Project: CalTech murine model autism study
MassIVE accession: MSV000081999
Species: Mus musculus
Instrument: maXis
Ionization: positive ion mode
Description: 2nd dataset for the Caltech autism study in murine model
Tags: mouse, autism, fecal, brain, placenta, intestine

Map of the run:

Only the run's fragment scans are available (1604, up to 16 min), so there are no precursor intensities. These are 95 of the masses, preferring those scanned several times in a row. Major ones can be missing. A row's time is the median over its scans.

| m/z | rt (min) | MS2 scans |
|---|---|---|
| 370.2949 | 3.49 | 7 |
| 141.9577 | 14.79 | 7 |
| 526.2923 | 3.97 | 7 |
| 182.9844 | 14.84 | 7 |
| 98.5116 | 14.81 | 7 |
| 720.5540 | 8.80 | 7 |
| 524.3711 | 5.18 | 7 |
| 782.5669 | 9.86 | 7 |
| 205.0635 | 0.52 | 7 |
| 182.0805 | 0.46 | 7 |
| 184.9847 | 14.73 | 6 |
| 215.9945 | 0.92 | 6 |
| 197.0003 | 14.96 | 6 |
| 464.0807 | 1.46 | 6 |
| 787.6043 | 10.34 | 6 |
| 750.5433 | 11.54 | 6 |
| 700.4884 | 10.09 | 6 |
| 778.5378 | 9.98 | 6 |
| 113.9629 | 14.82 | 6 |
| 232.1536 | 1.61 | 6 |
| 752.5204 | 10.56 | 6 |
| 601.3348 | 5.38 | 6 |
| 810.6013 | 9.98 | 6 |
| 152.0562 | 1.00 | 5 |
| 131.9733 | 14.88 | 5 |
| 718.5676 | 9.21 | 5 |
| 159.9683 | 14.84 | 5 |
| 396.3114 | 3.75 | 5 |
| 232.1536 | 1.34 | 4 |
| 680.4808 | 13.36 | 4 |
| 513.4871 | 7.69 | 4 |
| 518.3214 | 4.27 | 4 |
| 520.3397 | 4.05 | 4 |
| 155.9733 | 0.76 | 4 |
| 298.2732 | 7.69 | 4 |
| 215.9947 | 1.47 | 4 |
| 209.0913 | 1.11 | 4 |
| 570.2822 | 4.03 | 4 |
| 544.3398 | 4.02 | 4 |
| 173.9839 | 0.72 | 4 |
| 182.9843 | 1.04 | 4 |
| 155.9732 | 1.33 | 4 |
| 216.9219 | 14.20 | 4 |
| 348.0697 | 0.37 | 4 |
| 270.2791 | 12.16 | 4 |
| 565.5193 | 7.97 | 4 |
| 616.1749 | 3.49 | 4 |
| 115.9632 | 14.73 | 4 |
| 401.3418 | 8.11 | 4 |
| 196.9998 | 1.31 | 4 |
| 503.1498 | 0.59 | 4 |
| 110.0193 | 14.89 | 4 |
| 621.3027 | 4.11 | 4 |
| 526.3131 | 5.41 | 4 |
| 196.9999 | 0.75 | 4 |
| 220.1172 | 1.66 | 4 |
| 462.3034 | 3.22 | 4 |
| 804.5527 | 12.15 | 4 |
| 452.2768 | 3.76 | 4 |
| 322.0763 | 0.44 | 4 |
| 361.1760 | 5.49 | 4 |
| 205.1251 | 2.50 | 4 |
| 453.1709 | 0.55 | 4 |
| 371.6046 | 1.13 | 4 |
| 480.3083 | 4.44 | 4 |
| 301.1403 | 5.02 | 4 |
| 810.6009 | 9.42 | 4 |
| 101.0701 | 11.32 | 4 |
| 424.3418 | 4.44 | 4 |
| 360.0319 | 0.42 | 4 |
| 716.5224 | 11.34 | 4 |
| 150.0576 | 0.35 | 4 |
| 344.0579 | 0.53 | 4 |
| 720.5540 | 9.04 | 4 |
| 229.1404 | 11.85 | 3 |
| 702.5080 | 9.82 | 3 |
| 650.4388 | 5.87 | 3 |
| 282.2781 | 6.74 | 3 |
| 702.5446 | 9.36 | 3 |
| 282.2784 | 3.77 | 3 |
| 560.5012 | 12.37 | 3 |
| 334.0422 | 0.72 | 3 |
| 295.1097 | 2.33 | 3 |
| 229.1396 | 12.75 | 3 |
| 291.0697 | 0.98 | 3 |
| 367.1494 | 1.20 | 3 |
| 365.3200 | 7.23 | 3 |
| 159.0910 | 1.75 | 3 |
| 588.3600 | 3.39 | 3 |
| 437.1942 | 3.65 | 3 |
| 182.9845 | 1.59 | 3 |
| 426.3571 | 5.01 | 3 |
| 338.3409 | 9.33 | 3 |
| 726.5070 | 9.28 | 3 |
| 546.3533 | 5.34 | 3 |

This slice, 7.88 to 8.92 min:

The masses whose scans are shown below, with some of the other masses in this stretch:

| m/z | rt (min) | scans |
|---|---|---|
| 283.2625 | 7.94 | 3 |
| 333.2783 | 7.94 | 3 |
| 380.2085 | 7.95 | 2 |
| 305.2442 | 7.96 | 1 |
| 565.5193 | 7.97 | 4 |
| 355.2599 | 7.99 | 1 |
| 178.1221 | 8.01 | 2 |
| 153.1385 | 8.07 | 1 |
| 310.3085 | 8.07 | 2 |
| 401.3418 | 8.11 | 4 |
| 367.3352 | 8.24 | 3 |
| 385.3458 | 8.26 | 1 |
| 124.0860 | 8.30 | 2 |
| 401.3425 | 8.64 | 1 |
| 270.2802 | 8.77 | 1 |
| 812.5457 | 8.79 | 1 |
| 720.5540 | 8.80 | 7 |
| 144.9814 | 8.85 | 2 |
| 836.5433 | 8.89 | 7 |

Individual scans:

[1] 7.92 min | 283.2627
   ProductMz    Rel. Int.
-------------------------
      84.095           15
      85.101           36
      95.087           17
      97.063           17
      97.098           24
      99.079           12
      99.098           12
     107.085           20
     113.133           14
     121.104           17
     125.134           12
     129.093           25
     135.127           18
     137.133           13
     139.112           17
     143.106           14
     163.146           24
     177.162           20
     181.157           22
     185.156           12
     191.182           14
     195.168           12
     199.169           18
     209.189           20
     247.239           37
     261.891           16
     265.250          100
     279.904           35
Composition C18H35O2+; not identified further.

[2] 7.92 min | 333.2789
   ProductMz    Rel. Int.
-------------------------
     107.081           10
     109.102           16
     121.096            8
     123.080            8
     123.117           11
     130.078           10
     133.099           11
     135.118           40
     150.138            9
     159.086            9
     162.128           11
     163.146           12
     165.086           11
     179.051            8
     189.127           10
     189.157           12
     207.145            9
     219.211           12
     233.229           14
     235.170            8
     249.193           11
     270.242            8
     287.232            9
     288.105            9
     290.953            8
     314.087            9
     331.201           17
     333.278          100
Composition C22H37O2+; not identified further. A better scan would help confirm this.

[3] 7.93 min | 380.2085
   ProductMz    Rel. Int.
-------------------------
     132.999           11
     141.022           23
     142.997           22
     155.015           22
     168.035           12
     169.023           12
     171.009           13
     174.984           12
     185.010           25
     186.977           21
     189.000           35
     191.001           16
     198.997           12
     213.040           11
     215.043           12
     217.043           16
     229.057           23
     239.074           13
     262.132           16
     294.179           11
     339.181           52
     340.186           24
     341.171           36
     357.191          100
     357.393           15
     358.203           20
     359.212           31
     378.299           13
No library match. Formula: undetermined. Fragments with one fitting formula: 169.023 C6H5N2O4+, 142.997 C5H3O5+.

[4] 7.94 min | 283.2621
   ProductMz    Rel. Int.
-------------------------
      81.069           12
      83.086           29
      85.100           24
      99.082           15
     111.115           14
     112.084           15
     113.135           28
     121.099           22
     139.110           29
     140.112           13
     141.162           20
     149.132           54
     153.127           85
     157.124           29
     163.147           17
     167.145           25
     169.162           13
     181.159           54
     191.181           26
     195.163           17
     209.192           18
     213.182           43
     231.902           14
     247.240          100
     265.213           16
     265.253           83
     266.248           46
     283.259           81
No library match. Formula: undetermined. Losses from the precursor: 2 H2O to 247.240. Fragments with one fitting formula: 153.127 C10H17O+, 141.162 C10H21+, 85.100 C6H13+, 83.086 C6H11+, 81.069 C6H9+.

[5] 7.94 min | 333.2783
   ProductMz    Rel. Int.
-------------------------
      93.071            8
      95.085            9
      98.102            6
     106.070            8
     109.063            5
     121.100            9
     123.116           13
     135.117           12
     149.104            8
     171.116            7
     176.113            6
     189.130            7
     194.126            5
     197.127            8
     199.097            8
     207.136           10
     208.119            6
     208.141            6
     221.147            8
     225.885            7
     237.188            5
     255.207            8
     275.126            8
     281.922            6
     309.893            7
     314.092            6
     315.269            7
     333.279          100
Composition C22H37O2+; not identified further.

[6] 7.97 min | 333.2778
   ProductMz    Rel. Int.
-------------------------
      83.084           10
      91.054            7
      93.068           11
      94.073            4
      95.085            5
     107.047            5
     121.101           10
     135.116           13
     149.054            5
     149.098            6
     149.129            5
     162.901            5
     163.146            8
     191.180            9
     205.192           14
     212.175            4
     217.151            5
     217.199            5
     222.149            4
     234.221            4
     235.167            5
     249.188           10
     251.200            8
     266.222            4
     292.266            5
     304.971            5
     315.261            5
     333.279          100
Composition C22H37O2+; not identified further.

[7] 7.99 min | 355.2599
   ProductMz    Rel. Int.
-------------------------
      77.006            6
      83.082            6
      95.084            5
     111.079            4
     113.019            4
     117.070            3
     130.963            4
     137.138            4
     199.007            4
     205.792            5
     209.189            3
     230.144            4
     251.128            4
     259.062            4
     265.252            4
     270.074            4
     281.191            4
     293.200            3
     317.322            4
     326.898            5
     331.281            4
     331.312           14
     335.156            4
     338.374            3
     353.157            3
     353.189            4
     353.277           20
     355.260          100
Composition C22H36NaO2+; not identified further. Another ion of the same compound would help confirm this.

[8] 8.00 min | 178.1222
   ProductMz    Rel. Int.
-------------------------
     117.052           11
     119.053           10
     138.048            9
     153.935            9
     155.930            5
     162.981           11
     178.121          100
Ion formula probably C11H16NO+.

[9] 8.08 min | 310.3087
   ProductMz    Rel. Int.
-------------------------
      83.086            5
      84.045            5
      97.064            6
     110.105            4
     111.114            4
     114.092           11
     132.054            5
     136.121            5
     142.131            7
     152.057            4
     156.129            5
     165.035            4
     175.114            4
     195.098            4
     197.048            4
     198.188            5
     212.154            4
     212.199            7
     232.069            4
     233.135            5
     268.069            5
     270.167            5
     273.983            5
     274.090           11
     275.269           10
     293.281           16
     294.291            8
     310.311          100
Ion formula probably C20H40NO+.

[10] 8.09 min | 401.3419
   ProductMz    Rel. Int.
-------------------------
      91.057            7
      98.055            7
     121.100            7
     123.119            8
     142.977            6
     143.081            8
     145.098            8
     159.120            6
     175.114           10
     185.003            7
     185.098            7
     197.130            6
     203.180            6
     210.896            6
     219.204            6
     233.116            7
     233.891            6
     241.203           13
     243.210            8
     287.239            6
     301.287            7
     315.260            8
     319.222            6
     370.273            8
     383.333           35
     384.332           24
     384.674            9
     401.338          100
Ion formula probably C27H45O2+.

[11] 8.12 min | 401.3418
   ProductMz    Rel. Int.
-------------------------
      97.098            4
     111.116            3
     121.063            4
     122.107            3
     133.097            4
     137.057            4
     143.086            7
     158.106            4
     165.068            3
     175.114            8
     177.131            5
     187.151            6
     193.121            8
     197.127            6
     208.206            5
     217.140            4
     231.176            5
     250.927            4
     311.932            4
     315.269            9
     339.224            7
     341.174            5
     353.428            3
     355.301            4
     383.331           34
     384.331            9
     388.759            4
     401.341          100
Ion formula probably C27H45O2+.

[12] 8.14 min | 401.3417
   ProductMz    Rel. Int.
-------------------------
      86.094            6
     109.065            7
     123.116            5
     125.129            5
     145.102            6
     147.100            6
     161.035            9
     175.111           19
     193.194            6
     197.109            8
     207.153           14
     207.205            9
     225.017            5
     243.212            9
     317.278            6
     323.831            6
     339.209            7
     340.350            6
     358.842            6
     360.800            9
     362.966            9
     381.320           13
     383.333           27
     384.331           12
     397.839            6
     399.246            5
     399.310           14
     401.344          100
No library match. Formula: undetermined. Fragments with one fitting formula: 123.116 C9H15+, 109.065 C7H9O+.

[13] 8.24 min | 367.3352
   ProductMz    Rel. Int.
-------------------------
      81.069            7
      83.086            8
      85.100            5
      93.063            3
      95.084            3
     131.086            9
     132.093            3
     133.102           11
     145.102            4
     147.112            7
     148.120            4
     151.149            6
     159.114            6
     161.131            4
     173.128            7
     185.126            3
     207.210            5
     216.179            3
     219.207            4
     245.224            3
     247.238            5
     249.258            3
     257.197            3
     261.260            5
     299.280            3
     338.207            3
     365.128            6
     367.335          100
Ion formula probably C27H43+.

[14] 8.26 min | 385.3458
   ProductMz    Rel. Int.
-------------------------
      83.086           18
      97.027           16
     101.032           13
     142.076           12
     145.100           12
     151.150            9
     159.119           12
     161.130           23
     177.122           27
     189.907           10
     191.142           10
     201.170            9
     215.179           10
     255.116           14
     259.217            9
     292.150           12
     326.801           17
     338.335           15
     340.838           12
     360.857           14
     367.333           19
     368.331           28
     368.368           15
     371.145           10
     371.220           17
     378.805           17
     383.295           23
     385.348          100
Ion formula probably C27H45O+. Some main peaks are unassigned, so the spectrum may be mixed.

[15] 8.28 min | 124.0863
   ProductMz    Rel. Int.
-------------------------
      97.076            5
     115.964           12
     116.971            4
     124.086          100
Composition C6H10N3+; not identified further. A better scan would help confirm this.

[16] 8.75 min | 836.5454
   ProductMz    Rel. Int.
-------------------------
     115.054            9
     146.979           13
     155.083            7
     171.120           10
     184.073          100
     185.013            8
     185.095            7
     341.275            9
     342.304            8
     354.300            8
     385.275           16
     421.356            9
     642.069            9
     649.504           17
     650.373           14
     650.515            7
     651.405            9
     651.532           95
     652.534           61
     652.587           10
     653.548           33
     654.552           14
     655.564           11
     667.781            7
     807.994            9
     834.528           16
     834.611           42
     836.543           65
Probably PS 40:6, C46H78NO10P, as [M+H]+. A better scan would help confirm this.
Peaks:
  836.543 precursor
  655.564 C43H75O4+
  653.548 C43H73O4+
  354.300 C21H40NO3+
  185.095 C13H13O+
  184.073 C5H15NO4P+
  155.083 C5H16O3P+
  146.979 C3HNO6+•
  115.054 C9H7+

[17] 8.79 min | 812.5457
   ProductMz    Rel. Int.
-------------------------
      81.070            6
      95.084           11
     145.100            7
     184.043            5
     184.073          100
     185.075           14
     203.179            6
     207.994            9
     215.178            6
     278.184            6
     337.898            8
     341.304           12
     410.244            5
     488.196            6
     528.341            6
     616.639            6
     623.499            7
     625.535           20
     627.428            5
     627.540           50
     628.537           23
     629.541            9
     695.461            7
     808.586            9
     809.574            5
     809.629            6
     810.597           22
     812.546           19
Tentatively the lipid PS 38:4 (C44H78NO10P, [M+H]+).
Peaks:
  812.546 precursor
  695.461 C39H68O8P+
  628.537 C37H75NO4P+
  625.535 C38H73O6+
  528.341 C28H51NO6P+
  341.304 C21H41O3+
  215.178 C16H23+
  203.179 C15H23+
  184.073 C5H15NO4P+
  145.100 C11H13+
  81.070 C6H9+

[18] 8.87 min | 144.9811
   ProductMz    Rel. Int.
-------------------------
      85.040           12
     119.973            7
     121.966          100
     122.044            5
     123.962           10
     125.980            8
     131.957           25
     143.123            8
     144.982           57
Reads as inorganic or metal-containing ion.

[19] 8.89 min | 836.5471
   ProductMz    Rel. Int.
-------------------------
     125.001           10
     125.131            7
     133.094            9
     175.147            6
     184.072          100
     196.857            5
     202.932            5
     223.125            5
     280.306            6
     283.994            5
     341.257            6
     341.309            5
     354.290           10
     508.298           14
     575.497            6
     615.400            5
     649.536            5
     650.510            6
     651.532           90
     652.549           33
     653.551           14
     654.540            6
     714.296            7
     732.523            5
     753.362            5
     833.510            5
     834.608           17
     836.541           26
Likely formula C46H78NO10P ([M+H]+, ion C46H79NO10P+). Class: Glycerophospholipids. A better scan would help confirm this.
Peaks:
  836.541 precursor
  652.549 C39H74NO6+
  649.536 C40H73O6+
  615.400 C33H60O8P+
  508.298 C24H47NO8P+
  283.994 C10H7NO7P+
  184.072 C5H15NO4P+
  175.147 C13H19+
  125.131 C9H17+

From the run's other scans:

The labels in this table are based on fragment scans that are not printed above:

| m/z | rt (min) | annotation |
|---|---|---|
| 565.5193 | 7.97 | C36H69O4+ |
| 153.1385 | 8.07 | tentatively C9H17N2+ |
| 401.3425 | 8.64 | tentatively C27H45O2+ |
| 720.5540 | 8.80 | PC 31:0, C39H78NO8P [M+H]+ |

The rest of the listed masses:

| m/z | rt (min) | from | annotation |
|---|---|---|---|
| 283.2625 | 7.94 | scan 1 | probably C18H35O2+ |
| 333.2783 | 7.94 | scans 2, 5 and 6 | probably C22H37O2+ |
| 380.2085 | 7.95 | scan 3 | unknown |
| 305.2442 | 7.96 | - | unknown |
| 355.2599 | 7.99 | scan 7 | probably C22H36NaO2+ |
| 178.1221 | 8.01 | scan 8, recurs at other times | tentatively C11H16NO+ (perhaps background, or a peak's tail) |
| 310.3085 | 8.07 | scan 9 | tentatively C20H40NO+ |
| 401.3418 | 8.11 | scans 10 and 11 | tentatively C27H45O2+ |
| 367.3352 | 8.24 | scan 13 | tentatively C27H43+ |
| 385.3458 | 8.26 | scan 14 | tentatively C27H45O+ (the spectrum may be mixed) |
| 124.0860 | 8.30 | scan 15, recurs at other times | probably C6H10N3+ (perhaps background, or a peak's tail) |
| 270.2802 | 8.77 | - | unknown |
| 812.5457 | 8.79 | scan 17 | tentatively PS 38:4, C44H78NO10P [M+H]+ |
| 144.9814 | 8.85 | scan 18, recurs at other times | probably an inorganic or metal-containing ion (perhaps background, or a peak's tail) |
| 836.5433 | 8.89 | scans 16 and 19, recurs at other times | likely PS 40:6, C46H78NO10P [M+H]+ (perhaps background, or a peak's tail) |